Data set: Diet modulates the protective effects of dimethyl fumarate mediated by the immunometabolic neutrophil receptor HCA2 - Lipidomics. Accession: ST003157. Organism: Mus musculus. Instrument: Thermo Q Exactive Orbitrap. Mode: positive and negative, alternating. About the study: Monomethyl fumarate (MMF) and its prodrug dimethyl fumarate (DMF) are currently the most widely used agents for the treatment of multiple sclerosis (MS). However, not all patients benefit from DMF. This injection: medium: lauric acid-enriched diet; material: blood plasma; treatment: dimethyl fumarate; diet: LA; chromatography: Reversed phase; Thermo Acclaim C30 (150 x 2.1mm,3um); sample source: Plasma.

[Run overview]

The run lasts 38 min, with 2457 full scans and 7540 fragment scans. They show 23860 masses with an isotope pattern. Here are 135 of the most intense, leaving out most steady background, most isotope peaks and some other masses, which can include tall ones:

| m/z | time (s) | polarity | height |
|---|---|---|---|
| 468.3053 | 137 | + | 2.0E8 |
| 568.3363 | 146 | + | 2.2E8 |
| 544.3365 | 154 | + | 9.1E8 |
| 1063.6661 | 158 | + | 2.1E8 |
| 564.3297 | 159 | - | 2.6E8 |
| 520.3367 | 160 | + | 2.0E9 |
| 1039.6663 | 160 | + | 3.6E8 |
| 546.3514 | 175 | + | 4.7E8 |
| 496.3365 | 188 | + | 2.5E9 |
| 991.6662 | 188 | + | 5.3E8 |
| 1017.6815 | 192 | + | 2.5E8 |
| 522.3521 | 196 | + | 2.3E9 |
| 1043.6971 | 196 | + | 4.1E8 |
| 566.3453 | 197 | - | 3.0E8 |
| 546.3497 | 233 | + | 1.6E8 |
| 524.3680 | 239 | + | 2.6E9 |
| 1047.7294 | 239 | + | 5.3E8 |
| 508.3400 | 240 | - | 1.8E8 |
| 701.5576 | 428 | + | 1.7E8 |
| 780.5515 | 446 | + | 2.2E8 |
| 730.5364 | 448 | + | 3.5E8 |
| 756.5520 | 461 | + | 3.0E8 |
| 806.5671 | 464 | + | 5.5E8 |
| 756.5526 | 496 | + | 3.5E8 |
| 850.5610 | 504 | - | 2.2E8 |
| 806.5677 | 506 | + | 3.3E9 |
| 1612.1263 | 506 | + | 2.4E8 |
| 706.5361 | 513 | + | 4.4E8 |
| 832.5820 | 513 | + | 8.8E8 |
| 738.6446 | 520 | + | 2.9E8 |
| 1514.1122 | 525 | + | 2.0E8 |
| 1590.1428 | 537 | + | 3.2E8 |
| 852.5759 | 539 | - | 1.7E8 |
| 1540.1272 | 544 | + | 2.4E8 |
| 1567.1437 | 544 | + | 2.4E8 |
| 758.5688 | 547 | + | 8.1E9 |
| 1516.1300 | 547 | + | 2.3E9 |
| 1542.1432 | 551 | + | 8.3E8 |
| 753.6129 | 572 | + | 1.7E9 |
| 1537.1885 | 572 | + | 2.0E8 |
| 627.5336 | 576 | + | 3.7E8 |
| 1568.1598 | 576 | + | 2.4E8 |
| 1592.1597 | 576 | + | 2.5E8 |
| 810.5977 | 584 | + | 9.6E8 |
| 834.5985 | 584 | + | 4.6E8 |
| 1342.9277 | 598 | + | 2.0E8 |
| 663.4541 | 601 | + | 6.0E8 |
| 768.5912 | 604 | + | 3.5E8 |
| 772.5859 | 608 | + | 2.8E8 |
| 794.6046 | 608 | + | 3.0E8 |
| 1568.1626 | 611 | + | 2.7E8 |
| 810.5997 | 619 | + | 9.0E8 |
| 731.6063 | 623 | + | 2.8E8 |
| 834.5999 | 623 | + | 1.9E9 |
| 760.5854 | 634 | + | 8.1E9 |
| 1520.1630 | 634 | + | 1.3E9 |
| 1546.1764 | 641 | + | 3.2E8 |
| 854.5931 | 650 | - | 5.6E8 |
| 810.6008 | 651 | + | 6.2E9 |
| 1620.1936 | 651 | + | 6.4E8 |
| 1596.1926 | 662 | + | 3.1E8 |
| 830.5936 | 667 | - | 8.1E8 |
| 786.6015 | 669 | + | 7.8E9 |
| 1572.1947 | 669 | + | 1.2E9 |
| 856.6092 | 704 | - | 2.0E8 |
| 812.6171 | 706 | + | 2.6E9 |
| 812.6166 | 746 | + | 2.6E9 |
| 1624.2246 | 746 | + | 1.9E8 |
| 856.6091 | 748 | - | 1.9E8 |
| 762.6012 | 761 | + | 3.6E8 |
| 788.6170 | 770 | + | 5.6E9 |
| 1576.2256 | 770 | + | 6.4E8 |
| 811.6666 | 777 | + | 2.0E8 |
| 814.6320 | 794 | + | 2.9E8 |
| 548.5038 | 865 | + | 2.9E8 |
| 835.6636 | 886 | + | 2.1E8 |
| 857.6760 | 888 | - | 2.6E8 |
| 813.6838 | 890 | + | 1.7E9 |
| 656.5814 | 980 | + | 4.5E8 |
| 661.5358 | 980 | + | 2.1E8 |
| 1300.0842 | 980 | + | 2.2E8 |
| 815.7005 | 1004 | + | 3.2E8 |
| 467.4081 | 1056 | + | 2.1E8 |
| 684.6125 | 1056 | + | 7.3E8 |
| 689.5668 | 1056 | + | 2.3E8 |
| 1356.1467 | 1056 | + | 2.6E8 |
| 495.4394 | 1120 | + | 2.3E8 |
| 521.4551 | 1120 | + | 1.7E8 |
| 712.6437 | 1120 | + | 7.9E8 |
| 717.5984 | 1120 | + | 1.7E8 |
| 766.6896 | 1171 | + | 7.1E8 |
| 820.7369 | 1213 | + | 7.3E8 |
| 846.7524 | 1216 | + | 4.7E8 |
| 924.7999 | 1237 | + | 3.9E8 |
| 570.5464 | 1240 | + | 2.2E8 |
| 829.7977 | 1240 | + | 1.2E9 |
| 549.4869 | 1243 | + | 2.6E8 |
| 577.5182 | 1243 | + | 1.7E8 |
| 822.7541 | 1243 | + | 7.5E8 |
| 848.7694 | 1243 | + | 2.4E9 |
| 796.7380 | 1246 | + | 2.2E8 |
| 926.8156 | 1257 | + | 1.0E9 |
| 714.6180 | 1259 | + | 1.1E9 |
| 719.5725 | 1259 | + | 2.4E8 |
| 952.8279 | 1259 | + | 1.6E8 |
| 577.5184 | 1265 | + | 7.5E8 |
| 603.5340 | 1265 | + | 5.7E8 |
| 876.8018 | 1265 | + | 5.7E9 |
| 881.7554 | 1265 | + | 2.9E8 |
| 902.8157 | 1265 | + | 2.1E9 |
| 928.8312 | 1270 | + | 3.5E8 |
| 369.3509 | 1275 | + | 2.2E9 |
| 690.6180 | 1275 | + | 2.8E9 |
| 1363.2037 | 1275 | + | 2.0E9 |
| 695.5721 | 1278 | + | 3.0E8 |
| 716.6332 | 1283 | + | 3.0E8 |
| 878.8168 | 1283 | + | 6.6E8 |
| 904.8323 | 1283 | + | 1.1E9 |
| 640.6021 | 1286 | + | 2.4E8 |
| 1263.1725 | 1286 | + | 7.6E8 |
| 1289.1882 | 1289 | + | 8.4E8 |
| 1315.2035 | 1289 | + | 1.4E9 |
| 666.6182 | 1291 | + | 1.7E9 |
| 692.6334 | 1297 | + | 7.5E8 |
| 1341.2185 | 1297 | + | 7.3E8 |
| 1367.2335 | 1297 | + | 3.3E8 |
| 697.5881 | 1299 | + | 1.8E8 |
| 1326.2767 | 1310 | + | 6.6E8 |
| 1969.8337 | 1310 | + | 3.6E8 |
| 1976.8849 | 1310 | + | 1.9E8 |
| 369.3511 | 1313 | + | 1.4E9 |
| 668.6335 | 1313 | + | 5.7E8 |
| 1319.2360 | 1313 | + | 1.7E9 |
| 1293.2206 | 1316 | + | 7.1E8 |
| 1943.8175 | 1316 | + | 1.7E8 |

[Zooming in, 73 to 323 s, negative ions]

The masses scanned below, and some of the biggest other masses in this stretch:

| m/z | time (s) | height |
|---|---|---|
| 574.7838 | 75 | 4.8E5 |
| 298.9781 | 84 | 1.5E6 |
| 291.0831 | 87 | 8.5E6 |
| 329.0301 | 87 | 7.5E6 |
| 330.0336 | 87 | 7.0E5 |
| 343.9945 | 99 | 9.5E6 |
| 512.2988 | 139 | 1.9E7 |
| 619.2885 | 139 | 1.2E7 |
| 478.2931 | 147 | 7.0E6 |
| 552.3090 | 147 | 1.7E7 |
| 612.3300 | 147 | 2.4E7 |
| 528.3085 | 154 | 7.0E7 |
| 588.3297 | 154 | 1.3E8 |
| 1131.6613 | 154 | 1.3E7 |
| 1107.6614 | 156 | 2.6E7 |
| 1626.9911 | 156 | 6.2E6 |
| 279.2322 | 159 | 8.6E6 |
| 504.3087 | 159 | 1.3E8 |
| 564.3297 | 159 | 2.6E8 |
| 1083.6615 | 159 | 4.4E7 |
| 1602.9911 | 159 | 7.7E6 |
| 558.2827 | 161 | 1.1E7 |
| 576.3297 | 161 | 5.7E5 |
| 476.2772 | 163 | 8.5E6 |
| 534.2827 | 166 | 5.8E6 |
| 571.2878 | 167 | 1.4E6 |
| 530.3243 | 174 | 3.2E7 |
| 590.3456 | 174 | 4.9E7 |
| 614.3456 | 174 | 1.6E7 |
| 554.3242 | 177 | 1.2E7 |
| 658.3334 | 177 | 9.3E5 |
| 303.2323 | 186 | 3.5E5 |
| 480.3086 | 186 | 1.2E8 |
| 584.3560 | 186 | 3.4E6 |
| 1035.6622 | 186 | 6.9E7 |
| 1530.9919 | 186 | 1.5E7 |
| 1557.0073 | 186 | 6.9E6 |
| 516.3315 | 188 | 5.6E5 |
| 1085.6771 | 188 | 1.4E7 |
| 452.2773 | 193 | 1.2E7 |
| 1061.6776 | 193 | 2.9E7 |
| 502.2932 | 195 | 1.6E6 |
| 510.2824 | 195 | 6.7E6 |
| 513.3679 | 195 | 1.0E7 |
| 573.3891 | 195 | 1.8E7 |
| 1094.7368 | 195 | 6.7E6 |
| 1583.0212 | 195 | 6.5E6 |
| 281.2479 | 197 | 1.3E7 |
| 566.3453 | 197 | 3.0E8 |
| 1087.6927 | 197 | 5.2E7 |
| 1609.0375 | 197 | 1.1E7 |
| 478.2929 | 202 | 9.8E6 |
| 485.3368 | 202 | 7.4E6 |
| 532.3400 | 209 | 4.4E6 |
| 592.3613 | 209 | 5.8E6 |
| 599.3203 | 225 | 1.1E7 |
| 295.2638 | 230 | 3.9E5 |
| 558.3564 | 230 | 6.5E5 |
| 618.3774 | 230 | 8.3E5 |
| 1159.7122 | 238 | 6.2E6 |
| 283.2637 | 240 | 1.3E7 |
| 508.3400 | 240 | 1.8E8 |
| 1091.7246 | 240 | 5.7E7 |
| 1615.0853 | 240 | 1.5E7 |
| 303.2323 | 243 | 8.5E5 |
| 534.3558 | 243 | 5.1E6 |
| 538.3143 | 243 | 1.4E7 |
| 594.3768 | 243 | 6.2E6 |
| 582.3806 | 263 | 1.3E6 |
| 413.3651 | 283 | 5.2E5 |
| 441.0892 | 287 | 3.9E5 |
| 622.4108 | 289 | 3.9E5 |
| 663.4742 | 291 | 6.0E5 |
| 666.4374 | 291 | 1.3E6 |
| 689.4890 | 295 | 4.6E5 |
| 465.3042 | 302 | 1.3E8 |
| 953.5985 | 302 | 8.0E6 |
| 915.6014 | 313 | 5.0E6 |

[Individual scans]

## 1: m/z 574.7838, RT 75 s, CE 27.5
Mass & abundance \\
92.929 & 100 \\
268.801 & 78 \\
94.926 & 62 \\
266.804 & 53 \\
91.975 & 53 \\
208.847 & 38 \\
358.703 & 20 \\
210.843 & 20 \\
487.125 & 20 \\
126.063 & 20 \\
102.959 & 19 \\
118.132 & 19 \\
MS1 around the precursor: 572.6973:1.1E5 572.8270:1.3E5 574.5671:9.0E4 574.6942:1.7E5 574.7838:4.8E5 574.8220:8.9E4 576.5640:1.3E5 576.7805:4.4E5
Reads as inorganic or metal-containing ion.

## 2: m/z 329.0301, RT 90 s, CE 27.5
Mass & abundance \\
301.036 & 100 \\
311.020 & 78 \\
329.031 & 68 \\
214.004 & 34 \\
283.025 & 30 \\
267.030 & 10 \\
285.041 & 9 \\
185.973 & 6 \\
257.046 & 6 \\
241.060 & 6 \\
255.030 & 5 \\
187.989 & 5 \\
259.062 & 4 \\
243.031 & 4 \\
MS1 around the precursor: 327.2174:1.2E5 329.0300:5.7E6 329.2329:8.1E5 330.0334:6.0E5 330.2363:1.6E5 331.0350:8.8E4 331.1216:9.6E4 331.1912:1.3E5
Ion formula C16H9O8-; adduct and structure open. A better scan would help confirm this.
Peaks:
329.031: precursor
301.036: C15H9O7- (CO lost)
285.041: C15H9O6- (CO2 lost)
257.046: C14H9O5- (C2O3 lost)

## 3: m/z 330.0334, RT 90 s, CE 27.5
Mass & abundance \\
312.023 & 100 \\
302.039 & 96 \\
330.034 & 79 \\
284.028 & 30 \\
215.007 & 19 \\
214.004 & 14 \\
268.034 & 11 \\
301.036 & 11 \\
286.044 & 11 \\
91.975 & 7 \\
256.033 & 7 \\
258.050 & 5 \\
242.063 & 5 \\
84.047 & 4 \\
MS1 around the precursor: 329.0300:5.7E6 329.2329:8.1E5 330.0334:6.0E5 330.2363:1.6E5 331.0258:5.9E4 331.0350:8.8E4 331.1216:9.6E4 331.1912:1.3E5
Ion formula C16H9O8-; adduct and structure open. The selected precursor is its M+1 isotope peak.

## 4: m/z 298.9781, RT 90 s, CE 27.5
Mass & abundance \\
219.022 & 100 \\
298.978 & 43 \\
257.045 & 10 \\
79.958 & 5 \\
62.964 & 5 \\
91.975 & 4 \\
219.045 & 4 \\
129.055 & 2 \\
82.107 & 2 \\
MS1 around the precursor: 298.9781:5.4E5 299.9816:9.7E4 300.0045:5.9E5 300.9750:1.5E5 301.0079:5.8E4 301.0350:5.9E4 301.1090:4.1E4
Neutral losses: SO3 to 219.022. Ranked ion formulas (unconfirmed): C12H8ClO5S- 0.12.

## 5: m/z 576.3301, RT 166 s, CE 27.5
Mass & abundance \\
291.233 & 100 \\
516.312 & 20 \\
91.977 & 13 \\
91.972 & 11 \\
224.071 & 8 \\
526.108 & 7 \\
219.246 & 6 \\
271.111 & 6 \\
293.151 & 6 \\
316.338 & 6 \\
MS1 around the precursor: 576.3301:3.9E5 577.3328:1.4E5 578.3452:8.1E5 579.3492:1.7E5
Lipid: LPC 19:3 (C27H50NO7P, [M+HCOO]-).
Peaks:
516.312: C26H47NO7P- (C2H4O2 lost)
293.151: C13H26O5P-
291.233: C19H31O2-
271.111: C13H20O4P-

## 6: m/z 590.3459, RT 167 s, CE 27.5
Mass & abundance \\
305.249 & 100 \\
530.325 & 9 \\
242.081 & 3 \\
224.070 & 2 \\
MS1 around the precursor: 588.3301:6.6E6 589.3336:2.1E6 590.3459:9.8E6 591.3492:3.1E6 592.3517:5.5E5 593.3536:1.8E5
Lipid LPC 20:3 (C28H52NO7P, [M+HCOO]-); chains and positions are not fixed.
Peaks:
530.325: C27H49NO7P- (C2H4O2 lost)
305.249: C20H33O2-

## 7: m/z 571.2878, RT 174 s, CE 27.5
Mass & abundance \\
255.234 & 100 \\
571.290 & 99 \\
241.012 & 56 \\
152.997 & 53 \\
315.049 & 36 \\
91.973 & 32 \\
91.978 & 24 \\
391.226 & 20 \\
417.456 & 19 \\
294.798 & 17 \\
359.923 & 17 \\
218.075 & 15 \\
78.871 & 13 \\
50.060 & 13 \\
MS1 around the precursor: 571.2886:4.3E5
LPI 16:0, C25H49O12P, [M-H]-; lysophosphatidylinositol by its class-specific fragments. Branching and the place of the chain on the backbone are not determined.
Peaks:
571.290: precursor
391.226: C19H36O6P- (C6H12O6 lost)
315.049: C9H16O10P-
255.234: C16H31O2-
241.012: C6H10O8P-
152.997: C3H6O5P-

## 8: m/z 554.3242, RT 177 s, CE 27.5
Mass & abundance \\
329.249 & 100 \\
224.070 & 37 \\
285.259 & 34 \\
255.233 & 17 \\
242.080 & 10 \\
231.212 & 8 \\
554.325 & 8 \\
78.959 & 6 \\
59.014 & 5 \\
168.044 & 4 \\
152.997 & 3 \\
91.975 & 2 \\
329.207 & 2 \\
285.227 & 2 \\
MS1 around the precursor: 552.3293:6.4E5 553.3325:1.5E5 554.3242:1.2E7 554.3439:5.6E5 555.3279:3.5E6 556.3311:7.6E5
Ion formula C29H49NO7P-; adduct and structure open. Class: Glycerophospholipids.
Peaks:
554.325: precursor
329.249: C22H33O2-
285.259: C21H33-
255.233: C16H31O2-
242.080: C7H17NO6P-
231.212: C17H27-
224.070: C7H15NO5P-
168.044: C4H11NO4P-
78.959: O3P-
59.014: C2H3O2-

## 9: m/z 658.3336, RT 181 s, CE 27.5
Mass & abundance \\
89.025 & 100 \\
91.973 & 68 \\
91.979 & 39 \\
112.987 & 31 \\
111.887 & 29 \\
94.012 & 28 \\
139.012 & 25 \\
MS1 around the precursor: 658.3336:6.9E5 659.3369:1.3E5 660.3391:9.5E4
This mass peaks at the same time as that of scan 6, and together they fit one molecule, C28H52NO7P, as [M+HCOO]- there and [M+HCOO+HCOONa]- here. So this ion is probably C30H54NNaO11P-.
Peaks:
112.987: C2H2NaO4-
89.025: C3H5O3-

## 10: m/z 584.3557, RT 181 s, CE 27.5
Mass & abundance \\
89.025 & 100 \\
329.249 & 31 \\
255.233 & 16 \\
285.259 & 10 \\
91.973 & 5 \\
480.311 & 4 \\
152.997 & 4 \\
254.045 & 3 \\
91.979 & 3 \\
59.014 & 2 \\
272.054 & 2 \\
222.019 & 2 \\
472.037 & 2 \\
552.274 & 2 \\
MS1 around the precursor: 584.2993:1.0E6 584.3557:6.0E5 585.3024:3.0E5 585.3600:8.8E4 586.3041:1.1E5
Ion formula C27H55NO10P-; adduct and structure open. This ion alone may not settle the call.
Peaks:
480.311: C23H47NO7P- (C4H8O3 lost)
285.259: C21H33-
255.233: C16H31O2-
152.997: C3H6O5P-
89.025: C3H5O3-

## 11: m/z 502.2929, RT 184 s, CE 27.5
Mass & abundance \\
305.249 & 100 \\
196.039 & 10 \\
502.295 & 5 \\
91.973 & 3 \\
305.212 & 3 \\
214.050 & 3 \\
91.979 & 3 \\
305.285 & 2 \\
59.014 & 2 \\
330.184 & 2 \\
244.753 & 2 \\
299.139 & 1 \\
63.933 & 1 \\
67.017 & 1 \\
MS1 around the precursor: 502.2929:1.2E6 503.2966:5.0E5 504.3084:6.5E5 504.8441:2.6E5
Fragments are those of a lysophosphatidylethanolamine. Mass fits LPE 20:3, C25H46NO7P, as [M-H]-. Double-bond position and branching are not determined.
Peaks:
502.295: precursor
305.249: C20H33O2- (C5H12NO5P lost)
196.039: C5H11NO5P-

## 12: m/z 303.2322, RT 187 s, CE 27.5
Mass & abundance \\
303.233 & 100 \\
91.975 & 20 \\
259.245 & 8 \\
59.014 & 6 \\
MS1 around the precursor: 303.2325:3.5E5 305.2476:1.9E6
Ion formula probably C20H31O2-.

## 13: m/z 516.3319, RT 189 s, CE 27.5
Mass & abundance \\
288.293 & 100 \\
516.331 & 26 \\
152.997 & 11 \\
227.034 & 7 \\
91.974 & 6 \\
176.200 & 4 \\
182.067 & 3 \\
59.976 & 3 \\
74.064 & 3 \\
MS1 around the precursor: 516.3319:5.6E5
Ranked ion formulas (unconfirmed): C23H51NO9P- 0.19.

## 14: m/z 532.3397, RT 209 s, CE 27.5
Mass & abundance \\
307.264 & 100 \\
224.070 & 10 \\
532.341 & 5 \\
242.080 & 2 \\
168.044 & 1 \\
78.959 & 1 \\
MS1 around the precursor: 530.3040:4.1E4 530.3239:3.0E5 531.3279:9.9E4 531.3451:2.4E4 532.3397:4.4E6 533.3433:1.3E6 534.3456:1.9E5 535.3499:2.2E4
Ion formula C27H51NO7P-; adduct and structure open. This ion alone may not settle the call.
Peaks:
532.341: precursor
307.264: C20H35O2-
224.070: C7H15NO5P-

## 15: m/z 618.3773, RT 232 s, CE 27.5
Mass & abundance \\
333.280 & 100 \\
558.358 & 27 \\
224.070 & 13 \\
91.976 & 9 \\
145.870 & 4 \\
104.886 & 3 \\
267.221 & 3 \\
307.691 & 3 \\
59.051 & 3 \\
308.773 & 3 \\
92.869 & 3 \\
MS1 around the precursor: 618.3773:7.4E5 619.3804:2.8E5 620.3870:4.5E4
Lipid: LPC 22:3 (C30H56NO7P, [M+HCOO]-).
Peaks:
558.358: C29H53NO7P- (C2H4O2 lost)
333.280: C22H37O2-
224.070: C7H15NO5P-

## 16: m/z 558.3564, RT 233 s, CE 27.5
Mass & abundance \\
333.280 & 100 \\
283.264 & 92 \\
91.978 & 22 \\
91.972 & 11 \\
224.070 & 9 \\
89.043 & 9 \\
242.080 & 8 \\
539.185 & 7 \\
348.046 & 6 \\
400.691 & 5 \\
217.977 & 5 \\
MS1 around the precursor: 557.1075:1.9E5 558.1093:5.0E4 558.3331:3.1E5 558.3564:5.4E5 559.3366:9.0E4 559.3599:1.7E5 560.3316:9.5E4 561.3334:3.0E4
Elutes with scan 15, which has this ion among its fragments, so it may be a piece broken off in the ion source. From this scan alone: Ion formula C29H53NO7P-; adduct and structure open. This ion alone may not settle the call.
Peaks:
333.280: C22H37O2-
283.264: C18H35O2-
242.080: C7H17NO6P-
224.070: C7H15NO5P-

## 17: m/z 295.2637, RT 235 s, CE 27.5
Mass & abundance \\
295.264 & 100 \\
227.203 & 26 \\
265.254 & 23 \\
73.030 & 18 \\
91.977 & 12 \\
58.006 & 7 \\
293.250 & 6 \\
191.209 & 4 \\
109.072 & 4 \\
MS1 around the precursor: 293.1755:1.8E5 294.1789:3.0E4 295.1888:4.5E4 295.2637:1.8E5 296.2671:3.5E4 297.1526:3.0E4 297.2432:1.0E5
Ion C19H35O2-, likely [M-H]- of C19H36O2; structure open.
Peaks:
295.264: precursor
265.254: C18H33O- (CH2O lost)
227.203: C14H27O2- (C5H8 lost)
73.030: C3H5O2-

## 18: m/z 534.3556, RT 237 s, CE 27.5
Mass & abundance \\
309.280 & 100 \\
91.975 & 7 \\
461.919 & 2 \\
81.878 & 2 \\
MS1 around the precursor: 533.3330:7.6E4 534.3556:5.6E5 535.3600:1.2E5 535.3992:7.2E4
Ion formula C27H53NO7P-; adduct and structure open. This ion alone may not settle the call.
Peaks:
309.280: C20H37O2-

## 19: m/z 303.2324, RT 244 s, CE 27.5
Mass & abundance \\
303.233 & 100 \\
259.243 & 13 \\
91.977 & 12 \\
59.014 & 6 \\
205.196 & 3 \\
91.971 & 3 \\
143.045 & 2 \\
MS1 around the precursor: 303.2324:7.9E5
Lipid FA 20:4 (C20H32O2, [M-H]-); chains and positions are not fixed.
Peaks:
303.233: precursor
259.243: C19H31- (CO2 lost)
205.196: C15H25- (C5H6O2 lost)
59.014: C2H3O2-

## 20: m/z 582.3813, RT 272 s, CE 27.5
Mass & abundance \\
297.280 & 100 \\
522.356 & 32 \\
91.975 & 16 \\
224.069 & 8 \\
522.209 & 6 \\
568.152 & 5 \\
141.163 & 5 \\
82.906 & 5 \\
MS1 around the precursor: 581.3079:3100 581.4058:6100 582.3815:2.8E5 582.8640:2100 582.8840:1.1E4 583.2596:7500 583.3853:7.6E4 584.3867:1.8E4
Ion formula C28H57NO9P-; adduct and structure open. Class: Glycerophospholipids.
Peaks:
522.356: C26H53NO7P- (C2H4O2 lost)
297.280: C19H37O2-
224.069: C7H15NO5P-

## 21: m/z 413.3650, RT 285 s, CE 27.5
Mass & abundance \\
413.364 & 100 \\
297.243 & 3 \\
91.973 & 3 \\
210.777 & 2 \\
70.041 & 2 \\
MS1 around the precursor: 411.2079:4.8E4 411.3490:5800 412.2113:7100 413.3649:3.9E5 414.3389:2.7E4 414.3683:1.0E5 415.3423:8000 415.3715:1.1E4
Ion formula probably C25H49O4-.

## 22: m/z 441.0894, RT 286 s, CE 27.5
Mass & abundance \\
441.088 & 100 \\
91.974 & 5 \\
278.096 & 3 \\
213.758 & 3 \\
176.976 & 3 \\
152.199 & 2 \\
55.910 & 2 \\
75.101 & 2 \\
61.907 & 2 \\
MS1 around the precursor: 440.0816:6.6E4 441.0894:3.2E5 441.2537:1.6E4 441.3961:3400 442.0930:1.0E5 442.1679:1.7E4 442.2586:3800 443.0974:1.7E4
Reads as inorganic or metal-containing ion.

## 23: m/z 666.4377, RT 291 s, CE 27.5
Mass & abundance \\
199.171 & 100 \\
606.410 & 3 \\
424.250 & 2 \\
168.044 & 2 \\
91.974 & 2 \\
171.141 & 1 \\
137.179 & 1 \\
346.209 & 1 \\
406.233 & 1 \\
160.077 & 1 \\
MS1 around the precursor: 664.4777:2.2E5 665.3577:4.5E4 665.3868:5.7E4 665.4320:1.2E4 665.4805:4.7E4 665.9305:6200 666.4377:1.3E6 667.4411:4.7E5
PC 12:0_12:0, C32H64NO8P, [M+HCOO]-; phosphatidylcholine by its class-specific fragments. The spectrum gives chain length, not branching or attachment site.
Peaks:
199.171: C12H23O2-

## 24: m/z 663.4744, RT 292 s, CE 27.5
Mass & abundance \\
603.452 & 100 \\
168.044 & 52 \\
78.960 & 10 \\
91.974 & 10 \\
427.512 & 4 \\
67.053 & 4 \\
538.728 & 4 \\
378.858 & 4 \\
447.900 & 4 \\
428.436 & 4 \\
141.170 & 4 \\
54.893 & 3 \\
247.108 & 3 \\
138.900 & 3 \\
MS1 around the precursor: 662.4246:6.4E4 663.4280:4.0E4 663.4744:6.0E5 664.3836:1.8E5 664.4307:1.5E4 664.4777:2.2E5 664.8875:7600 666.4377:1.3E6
SM 28:1;O2, C33H67N2O6P, [M+HCOO]-; sphingomyelin by its class-specific fragments. Only the total of carbons and double bonds is known.
Peaks:
603.452: C32H64N2O6P- (C2H4O2 lost)
168.044: C4H11NO4P-
78.960: O3P-

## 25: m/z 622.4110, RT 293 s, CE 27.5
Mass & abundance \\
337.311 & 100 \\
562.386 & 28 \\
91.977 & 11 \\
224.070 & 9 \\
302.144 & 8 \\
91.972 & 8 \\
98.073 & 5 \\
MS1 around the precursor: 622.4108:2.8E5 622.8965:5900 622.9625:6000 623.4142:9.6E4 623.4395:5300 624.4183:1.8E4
Lipid: LPC 22:1 (C30H60NO7P, [M+HCOO]-).
Peaks:
562.386: C29H57NO7P- (C2H4O2 lost)
337.311: C22H41O2-
224.070: C7H15NO5P-

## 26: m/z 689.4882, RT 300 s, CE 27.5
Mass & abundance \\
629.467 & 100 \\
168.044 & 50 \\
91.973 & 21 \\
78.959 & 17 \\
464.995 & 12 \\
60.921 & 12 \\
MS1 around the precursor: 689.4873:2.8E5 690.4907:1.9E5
SM 30:2;O2, C35H69N2O6P, [M+HCOO]-; sphingomyelin by its class-specific fragments.
Peaks:
629.467: C34H66N2O6P- (C2H4O2 lost)
168.044: C4H11NO4P-
78.959: O3P-

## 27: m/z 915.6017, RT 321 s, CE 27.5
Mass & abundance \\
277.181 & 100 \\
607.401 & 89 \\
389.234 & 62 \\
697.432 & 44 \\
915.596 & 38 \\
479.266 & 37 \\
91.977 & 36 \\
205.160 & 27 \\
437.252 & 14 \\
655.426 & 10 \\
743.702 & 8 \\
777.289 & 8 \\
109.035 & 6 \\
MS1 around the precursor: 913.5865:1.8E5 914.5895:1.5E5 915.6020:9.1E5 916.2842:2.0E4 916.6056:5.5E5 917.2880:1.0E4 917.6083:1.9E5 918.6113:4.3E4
Ion C56H83O10-, likely [M-H]- of C56H84O10; structure open. Class: Benzene and substituted derivatives.
Ranked candidates for C56H84O10 [M-H]-:
CC(C)(C)c1cc(CCC(=O)OCC(CO)(COC(=O)CCc2cc(C(C)(C)C)c(O)c(C(C)(C)C)c2)COC(=O)CCc2cc(C(C)(C)C)c(O)c(C(C)(C)C)c2)cc(C(C)(C)C)c1O (0.56)
other (0.44)
Peaks:
915.596: precursor
697.432: C41H61O9-
655.426: C39H59O8-
607.401: C38H55O6-
479.266: C26H39O8-
389.234: C23H33O5-
277.181: C17H25O3-
205.160: C14H21O-

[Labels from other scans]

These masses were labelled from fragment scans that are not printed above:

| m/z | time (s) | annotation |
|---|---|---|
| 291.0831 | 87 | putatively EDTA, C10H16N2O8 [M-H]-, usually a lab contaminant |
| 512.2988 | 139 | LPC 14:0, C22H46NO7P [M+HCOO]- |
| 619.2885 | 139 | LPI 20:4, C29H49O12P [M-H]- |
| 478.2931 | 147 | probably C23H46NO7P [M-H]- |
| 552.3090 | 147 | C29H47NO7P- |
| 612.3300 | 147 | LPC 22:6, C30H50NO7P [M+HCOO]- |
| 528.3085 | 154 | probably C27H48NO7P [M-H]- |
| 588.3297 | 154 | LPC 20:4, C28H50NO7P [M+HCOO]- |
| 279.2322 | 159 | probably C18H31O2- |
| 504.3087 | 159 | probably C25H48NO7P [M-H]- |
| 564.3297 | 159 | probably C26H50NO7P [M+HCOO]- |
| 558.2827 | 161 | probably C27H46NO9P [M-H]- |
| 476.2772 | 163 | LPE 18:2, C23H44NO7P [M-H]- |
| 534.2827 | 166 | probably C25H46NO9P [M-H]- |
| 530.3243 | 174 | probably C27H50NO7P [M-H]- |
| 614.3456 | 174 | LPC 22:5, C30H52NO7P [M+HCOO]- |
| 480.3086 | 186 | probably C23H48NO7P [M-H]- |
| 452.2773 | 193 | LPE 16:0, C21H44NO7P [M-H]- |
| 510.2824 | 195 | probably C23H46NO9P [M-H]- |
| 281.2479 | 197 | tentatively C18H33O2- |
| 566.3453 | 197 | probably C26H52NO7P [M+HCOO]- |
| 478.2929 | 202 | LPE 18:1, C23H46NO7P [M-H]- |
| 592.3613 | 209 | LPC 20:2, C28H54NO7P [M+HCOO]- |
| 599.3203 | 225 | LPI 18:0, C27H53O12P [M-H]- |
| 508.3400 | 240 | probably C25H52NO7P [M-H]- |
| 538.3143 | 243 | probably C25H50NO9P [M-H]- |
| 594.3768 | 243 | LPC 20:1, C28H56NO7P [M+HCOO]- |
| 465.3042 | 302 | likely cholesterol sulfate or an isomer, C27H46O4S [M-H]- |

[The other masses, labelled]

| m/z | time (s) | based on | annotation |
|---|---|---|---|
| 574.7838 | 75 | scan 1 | probably an inorganic or metal-containing ion |
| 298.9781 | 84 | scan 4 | unlabelled |
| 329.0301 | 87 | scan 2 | probably C16H9O8- |
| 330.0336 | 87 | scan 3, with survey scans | probably an isotope peak of 329.0301 |
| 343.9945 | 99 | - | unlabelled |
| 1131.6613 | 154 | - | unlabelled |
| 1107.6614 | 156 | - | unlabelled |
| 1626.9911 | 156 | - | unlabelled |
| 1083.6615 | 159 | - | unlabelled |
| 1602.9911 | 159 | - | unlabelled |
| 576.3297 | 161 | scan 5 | LPC 19:3, C27H50NO7P [M+HCOO]- |
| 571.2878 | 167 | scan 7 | LPI 16:0, C25H49O12P [M-H]- |
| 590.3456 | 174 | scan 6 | LPC 20:3, C28H52NO7P [M+HCOO]- |
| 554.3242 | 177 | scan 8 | C29H49NO7P- |
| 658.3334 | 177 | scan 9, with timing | probably [M+HCOO+HCOONa]- of the molecule that gives 590.3456 (LPC 20:3) |
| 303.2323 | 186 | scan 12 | tentatively C20H31O2- |
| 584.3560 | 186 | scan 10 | probably C27H55NO10P- |
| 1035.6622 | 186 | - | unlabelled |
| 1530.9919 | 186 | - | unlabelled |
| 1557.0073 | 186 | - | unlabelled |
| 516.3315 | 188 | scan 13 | unlabelled |
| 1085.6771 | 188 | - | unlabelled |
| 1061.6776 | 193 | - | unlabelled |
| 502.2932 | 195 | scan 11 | LPE 20:3, C25H46NO7P [M-H]- |
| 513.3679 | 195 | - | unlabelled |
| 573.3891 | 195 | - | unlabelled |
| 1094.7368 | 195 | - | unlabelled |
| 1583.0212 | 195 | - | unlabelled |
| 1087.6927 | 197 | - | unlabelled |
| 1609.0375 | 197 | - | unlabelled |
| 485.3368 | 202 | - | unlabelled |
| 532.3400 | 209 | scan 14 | probably C27H51NO7P- |
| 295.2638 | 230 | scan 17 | probably C19H36O2 [M-H]- |
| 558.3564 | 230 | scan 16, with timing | C29H53NO7P-, probably an in-source fragment of the molecule that gives 618.3774 (LPC 22:3) |
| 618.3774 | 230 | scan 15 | LPC 22:3, C30H56NO7P [M+HCOO]- |
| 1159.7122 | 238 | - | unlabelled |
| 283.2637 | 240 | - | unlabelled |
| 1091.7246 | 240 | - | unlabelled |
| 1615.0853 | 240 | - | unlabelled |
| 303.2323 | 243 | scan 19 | FA 20:4, C20H32O2 [M-H]- |
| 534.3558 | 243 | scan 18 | probably C27H53NO7P- |
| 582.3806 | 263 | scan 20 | C28H57NO9P- |
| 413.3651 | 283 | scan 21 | tentatively C25H49O4- |
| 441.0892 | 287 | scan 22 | probably an inorganic or metal-containing ion |
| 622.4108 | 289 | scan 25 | LPC 22:1, C30H60NO7P [M+HCOO]- |
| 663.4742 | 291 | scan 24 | SM 28:1;O2, C33H67N2O6P [M+HCOO]- |
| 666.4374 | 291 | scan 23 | PC 12:0_12:0, C32H64NO8P [M+HCOO]- |
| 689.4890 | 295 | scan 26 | SM 30:2;O2, C35H69N2O6P [M+HCOO]- |
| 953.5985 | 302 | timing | probably [2M+Na-2H]- of the molecule that gives 465.3042 (likely cholesterol sulfate or an isomer) |
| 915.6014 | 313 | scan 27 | probably C56H84O10 [M-H]- |

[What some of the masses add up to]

- At 174 s, 2 masses probably come from one molecule, LPC 20:3 (C28H52NO7P): 590.3456 [M+HCOO]- and 658.3334 [M+HCOO+HCOONa]-.
- At 230 s, 2 masses probably come from one molecule, LPC 22:3 (C30H56NO7P): 618.3774 [M+HCOO]- and 558.3564 fragment.
- At 302 s, 2 masses probably come from one molecule, likely cholesterol sulfate or an isomer (C27H46O4S): 465.3042 [M-H]- and 953.5985 [2M+Na-2H]-.